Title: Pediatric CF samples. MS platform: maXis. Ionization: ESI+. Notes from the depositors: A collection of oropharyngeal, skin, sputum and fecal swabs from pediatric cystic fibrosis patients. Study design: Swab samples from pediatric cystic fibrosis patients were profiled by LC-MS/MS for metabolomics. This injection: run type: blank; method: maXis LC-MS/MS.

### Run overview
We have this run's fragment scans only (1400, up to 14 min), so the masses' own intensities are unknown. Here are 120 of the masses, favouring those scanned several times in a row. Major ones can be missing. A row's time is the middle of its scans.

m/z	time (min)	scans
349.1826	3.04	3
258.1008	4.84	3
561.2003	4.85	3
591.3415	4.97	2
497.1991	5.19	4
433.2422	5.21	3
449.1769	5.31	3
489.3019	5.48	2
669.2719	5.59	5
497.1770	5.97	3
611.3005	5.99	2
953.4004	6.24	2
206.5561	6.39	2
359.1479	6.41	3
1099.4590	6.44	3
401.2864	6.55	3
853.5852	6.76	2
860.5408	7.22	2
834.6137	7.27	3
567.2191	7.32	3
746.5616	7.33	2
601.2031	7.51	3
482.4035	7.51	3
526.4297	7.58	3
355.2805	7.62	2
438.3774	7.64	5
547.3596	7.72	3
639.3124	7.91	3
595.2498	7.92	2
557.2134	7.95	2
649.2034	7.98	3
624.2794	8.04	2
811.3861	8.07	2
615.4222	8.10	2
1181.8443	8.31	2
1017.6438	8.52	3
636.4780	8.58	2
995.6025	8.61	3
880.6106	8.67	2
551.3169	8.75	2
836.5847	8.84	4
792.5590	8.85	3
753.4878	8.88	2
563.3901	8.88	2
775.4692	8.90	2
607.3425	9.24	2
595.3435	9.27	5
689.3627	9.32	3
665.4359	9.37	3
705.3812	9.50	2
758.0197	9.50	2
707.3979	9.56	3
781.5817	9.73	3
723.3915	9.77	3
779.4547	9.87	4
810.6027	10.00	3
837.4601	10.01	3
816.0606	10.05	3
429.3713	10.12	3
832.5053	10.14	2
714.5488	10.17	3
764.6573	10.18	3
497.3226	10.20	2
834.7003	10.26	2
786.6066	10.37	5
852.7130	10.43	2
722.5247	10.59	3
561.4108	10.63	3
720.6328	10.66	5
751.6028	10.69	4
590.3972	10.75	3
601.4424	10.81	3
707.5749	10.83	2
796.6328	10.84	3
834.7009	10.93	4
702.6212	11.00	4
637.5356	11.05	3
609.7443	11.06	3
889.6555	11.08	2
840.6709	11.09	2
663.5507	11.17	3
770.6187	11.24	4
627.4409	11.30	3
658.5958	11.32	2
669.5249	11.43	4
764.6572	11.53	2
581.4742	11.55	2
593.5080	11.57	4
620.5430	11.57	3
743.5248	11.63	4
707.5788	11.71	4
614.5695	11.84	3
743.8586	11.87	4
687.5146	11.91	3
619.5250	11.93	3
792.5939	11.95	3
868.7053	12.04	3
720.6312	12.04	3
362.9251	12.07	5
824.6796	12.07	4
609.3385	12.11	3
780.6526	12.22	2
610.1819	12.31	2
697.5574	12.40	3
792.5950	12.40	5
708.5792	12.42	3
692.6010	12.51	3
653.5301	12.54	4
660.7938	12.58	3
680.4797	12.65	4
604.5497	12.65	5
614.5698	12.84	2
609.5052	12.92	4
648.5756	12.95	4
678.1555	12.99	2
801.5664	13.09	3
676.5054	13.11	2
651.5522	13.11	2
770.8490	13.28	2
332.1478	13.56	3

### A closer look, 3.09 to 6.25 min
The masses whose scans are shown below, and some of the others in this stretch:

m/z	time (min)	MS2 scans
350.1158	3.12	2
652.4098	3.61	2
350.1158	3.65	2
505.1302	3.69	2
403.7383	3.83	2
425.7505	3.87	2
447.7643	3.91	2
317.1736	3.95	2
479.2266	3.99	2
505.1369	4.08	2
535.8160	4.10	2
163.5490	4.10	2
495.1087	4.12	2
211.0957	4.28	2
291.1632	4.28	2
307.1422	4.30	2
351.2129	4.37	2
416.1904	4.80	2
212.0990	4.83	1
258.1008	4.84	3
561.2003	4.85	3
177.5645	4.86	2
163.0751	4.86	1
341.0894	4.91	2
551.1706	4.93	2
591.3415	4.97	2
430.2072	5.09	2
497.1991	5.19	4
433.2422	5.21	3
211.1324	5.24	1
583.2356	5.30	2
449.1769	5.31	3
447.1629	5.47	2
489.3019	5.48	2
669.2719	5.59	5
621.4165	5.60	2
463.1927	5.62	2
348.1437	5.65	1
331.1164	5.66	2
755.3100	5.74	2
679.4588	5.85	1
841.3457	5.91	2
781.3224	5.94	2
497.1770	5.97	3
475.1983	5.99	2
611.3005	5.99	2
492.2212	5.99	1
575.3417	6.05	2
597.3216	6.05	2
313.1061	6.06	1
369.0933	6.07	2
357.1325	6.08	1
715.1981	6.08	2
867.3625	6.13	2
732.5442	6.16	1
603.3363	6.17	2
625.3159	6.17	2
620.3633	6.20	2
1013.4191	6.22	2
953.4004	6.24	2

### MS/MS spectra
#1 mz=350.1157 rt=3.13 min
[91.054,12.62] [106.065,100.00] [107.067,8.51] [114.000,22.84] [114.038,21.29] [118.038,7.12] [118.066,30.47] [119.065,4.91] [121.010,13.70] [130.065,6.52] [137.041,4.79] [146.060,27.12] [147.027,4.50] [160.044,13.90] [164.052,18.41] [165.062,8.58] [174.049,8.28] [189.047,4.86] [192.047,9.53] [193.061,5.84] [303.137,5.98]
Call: [M+H]+ of C16H19N3O4S: Ampicillin, CC1(C)SC2C(NC(=O)C(N)c3ccccc3)C(=O)N2C1C(=O)O, or an isomer much like it.
Peaks:
193.061 C9H9N2O3+ loss of C7H11NOS
192.047 C10H10NOS+ loss of C6H10N2O3
189.047 C10H9N2S+ loss of C6H11NO4
164.052 C9H10NS+ loss of C7H10N2O4
147.027 C9H7S+
146.060 C9H8NO+
137.041 C8H9S+
130.065 C9H8N+
121.010 C7H5S+
118.066 C8H8N+
114.038 C5H8NS+
114.000 C4H4NOS+
106.065 C7H8N+
91.054 C7H7+

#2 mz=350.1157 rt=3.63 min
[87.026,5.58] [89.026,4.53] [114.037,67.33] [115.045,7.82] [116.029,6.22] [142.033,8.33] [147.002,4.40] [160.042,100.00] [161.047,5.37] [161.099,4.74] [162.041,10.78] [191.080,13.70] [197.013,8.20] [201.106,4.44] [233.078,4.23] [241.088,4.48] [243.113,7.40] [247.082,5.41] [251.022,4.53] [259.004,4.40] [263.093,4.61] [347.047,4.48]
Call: [M+H]+ of C16H19N3O4S: Ampicillin, CC1(C)SC2C(NC(=O)C(N)c3ccccc3)C(=O)N2C1C(=O)O, or an isomer much like it.
Peaks:
243.113 C14H15N2O2+ loss of C2H5NO2S
241.088 C12H17O3S+ loss of C4H3N3O
191.080 C10H11N2O2+ loss of C6H9NO2S
160.042 C6H10NO2S+ loss of C10H10N2O2
114.037 C5H8NS+
87.026 C4H7S+
Structure candidates for C16H19N3O4S [M+H]+, most likely first:
45% Ampicillin, CC1(C)SC2C(NC(=O)C(N)c3ccccc3)C(=O)N2C1C(=O)O
9% CC1(C)SC(C2NC(=O)C(c3ccccc3)NC2=O)NC1C(=O)O
5% CC1(C)SC2N(C(=O)C2(C)NC(=O)c2ccc(N)cc2)C1C(=O)O
4% CC1(C(=O)O)CSC2C(NC(=O)C(N)c3ccccc3)C(=O)N2C1
37% none of these

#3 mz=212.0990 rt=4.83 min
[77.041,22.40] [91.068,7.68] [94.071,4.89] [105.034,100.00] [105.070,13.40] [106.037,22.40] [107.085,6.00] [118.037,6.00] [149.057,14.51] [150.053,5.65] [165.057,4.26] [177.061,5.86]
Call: [M+H]+ of C11H14O4; best candidate, uncertain: 2-(2-Hydroxyethoxy)ethyl benzoate, O=C(OCCOCCO)c1ccccc1. What was isolated is the M+1 isotope of that ion.

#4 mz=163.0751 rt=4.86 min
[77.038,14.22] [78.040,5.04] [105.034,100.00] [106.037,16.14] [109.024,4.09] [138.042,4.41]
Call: Composition C10H11O2+; not identified further.
Peaks:
105.034 C7H5O+ loss of C3H6O
77.038 C6H5+ loss of C4H6O2
Structure candidates, most likely first:
25% Allyl benzoate, C=CCOC(=O)c1ccccc1 as [M+H]+
11% Benzoylacetone, CC(=O)CC(=O)c1ccccc1 as [M+H]+
6% 3-hydroxypropyl benzoate, O=C(OCCCO)c1ccccc1 as [M+H-H2O]+
58% none of these

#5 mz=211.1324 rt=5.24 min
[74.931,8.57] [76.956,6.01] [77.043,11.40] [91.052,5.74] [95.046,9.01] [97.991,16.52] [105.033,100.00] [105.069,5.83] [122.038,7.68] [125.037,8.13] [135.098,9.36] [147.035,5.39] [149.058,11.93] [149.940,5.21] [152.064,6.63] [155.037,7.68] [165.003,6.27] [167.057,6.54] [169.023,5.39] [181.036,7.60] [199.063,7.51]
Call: Composition C12H19O3+; not identified further.
Peaks:
149.058 C9H9O2+
105.069 C8H9+ loss of C4H10O3
105.033 C7H5O+

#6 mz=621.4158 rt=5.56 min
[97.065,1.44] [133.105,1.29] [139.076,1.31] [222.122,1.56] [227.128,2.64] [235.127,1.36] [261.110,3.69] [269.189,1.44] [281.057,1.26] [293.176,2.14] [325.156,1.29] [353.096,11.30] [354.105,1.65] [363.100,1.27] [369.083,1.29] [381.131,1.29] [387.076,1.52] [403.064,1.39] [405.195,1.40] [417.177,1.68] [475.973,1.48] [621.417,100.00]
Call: By mass alone: 139.076 C8H11O2+, 97.065 C6H9O+.

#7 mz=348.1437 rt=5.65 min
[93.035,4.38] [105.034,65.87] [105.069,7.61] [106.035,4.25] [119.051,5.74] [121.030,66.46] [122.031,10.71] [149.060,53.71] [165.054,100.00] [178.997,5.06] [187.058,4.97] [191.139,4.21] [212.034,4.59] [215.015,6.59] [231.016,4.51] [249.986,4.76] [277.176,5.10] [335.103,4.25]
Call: Composition C18H22NO6+; not identified further. This ion alone may not settle the call.
Peaks:
165.054 C9H9O3+ loss of C9H13NO3
149.060 C9H9O2+ loss of C9H13NO4
105.069 C8H9+
105.034 C7H5O+

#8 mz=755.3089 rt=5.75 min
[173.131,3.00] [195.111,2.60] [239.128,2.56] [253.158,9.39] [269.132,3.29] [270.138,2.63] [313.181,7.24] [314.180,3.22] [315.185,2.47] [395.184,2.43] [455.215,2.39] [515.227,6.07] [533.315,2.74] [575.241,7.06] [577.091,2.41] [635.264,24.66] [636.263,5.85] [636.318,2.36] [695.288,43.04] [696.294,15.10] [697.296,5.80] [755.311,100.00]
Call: Tentative composition C34H52NaO17+.
Peaks:
755.311 precursor
636.263 C28H44O16+•
635.264 C30H44NaO13+ loss of C4H8O4
515.227 C19H40NaO14+
395.184 C24H27O5+
269.132 C21H17+
253.158 C18H21O+

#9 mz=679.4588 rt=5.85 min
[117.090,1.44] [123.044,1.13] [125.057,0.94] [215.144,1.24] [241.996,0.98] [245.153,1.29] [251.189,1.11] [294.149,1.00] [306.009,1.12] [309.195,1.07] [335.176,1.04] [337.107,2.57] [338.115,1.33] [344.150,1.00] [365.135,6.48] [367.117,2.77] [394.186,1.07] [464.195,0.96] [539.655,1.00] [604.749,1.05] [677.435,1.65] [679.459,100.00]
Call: No confident match or formula.

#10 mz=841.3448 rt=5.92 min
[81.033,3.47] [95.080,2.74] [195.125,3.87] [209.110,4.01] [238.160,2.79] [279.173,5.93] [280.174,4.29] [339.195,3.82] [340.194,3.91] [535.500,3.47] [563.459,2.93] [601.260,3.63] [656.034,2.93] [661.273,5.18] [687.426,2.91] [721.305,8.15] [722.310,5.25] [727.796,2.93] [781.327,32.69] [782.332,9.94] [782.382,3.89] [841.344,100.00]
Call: Losses from the precursor: C2H4O2 to 781.327. By mass alone: 81.033 C5H5O+.

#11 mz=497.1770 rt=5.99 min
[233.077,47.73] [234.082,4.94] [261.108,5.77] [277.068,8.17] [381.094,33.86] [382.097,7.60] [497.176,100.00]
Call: Ion C25H30NaO9+, likely [M+Na]+ of C25H30O9; structure open. Class: Benzene and substituted derivatives.
Peaks:
497.176 precursor
381.094 C19H18NaO7+ loss of C6H12O2
277.068 C12H14NaO6+
261.108 C13H18NaO4+
233.077 C11H14NaO4+

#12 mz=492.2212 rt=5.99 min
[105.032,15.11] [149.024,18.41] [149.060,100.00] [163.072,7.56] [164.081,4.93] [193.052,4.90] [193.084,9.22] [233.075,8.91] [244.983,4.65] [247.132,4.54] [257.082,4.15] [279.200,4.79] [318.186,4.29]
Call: Comes out with scan 11, and the two masses fit one molecule, C25H30O9, as [M+Na]+ there and [M+NH4]+ here. That would make the ion C25H34NO9+.
Peaks:
247.132 C15H19O3+
149.060 C9H9O2+

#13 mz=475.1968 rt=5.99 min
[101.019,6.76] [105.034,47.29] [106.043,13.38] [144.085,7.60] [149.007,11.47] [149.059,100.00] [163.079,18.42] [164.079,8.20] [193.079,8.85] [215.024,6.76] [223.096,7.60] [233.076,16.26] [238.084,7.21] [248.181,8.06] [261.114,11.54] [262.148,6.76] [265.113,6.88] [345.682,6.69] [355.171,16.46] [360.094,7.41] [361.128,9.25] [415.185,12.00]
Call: Tentative composition C26H27N4O5+. This scan alone may not settle the call.
Peaks:
361.128 C20H17N4O3+ loss of C6H10O2
223.096 C12H15O4+
149.059 C9H9O2+
105.034 C7H5O+

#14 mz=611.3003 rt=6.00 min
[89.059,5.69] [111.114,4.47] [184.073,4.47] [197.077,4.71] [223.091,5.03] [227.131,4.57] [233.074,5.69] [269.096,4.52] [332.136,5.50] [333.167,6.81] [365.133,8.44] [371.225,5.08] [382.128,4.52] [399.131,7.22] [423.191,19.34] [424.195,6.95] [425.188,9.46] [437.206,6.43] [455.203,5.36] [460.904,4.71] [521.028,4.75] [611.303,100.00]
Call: Tentative composition C29H48NaO12+. This ion alone may not settle the call.

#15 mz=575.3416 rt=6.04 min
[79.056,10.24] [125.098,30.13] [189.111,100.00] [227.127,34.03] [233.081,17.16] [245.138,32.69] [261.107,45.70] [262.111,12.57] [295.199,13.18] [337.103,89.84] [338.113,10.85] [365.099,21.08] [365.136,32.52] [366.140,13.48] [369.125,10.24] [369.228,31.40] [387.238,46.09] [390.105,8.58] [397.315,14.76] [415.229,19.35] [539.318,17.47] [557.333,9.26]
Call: Tentative composition C29H51O11+.

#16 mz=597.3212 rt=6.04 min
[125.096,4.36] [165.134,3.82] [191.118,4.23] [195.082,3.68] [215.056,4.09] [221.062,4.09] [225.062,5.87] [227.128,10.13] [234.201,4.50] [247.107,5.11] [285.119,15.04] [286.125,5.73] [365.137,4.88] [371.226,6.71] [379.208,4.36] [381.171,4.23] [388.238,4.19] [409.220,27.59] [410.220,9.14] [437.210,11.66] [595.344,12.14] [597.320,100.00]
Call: Composition C29H50NaO11+; not identified further. This scan alone may not settle the call.

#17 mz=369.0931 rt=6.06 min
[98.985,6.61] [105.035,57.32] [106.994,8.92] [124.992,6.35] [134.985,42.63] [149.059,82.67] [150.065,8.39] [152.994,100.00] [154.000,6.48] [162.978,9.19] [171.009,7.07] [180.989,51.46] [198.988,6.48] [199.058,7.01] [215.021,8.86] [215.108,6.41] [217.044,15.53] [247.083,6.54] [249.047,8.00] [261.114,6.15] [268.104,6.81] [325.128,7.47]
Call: Tentative composition C18H18NaO7+. This scan alone may not settle the call.
Peaks:
199.058 C7H12NaO5+ loss of C11H6O2
149.059 C9H9O2+

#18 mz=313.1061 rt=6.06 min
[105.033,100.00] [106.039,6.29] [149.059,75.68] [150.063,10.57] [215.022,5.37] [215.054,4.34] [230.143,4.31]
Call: Tentative composition C18H17O5+. This spectrum alone may not be enough to confirm it.
Peaks:
149.059 C9H9O2+ loss of C9H8O3
105.033 C7H5O+

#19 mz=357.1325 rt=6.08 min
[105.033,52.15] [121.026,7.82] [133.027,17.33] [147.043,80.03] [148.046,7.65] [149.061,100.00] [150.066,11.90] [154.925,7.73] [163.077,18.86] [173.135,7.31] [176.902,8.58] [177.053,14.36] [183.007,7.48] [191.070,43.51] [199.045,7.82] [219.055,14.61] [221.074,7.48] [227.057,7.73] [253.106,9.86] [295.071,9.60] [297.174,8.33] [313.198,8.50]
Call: Ion C20H21O6+, likely [M+H]+ of C20H20O6; structure open. Some main peaks are unassigned, so the spectrum may be mixed.

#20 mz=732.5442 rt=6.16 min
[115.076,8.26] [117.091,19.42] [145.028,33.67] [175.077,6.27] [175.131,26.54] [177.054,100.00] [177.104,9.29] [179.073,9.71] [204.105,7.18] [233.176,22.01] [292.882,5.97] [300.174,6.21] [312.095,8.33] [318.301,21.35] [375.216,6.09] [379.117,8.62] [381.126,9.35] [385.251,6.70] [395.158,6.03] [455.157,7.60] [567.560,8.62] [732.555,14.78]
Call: Tentative composition C36H78NO13+.
Peaks:
385.251 C28H33O+
375.216 C22H31O5+
318.301 C18H40NO3+
300.174 C22H22N+
233.176 C15H23NO+•
177.054 C10H9O3+
145.028 C9H5O2+
117.091 C6H13O2+
115.076 C6H11O2+

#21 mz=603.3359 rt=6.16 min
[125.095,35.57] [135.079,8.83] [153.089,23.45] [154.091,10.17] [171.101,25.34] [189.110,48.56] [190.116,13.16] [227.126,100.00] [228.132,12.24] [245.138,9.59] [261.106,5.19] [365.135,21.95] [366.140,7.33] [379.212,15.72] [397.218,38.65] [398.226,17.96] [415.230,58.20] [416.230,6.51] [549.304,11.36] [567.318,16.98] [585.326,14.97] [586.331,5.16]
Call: Tentative composition C30H51O12+. This scan alone may not settle the call.

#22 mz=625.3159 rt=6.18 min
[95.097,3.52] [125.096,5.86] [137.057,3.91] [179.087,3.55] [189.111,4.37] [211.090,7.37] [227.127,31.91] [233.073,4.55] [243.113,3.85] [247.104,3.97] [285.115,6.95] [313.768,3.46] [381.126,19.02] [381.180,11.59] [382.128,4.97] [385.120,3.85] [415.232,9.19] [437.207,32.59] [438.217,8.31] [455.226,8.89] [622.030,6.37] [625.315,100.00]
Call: Tentative composition C30H50NaO12+. This scan alone may not settle the call.

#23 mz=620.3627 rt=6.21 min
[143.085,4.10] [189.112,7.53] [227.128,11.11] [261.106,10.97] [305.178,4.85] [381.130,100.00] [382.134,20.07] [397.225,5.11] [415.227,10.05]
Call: Tentative composition C30H54NO12+. This scan alone may not settle the call.

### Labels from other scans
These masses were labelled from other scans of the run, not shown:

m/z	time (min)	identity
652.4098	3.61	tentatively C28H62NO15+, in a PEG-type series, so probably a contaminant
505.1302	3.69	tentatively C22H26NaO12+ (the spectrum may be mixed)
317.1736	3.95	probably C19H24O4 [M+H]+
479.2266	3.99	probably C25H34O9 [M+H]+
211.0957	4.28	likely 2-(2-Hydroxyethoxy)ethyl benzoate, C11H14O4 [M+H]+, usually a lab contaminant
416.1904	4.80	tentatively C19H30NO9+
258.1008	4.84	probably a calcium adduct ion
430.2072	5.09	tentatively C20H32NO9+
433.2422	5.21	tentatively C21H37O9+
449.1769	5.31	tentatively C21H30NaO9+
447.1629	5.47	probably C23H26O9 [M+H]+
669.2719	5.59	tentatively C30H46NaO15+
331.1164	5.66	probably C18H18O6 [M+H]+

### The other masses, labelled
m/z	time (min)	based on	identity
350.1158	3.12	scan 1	Ampicillin or an isomer, C16H19N3O4S [M+H]+
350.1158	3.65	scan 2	Ampicillin or an isomer, C16H19N3O4S [M+H]+
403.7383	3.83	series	likely an ethoxylated polymer, one of a series with steps of C2H4O
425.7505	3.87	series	likely an ethoxylated polymer, one of a series with steps of C2H4O
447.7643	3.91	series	likely an ethoxylated polymer, one of a series with steps of C2H4O
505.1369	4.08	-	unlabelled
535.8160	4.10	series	likely an ethoxylated polymer, one of a series with steps of C2H4O
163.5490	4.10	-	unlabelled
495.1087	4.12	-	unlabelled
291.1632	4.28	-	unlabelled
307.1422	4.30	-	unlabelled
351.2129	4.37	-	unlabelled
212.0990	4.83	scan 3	perhaps an isotope peak of C11H15O4+
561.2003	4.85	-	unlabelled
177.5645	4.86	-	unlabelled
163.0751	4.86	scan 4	C10H11O2+
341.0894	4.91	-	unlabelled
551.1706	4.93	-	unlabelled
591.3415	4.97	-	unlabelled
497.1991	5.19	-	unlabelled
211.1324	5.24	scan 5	C12H19O3+
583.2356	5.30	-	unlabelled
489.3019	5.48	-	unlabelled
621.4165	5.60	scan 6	unlabelled
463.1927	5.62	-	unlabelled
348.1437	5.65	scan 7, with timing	probably [M+NH4]+ of the molecule that gives 331.1164 (C18H18O6)
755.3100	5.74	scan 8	tentatively C34H52NaO17+
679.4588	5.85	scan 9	unlabelled
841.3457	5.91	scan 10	unlabelled
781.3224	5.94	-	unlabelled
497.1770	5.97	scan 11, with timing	probably [M+Na]+ of the molecule that gives 492.2212 (C25H30O9)
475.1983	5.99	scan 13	tentatively C26H27N4O5+
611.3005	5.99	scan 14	tentatively C29H48NaO12+
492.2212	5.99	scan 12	probably C25H30O9 [M+NH4]+
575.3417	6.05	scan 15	tentatively C29H51O11+
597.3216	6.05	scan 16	probably C29H50NaO11+
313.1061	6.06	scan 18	tentatively C18H17O5+
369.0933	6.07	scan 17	tentatively C18H18NaO7+
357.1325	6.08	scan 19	probably C20H20O6 [M+H]+ (the spectrum may be mixed)
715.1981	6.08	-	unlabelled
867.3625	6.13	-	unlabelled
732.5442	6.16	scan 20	tentatively C36H78NO13+
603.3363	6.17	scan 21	tentatively C30H51O12+
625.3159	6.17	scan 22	tentatively C30H50NaO12+
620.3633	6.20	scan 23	tentatively C30H54NO12+
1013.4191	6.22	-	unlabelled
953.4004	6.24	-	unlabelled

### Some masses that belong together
- At 5.66 min, 2 masses probably come from one molecule, C18H18O6: 331.1164 [M+H]+ and 348.1437 [M+NH4]+.
- At 5.99 min, 2 masses probably come from one molecule, C25H30O9: 492.2212 [M+NH4]+ and 497.1770 [M+Na]+.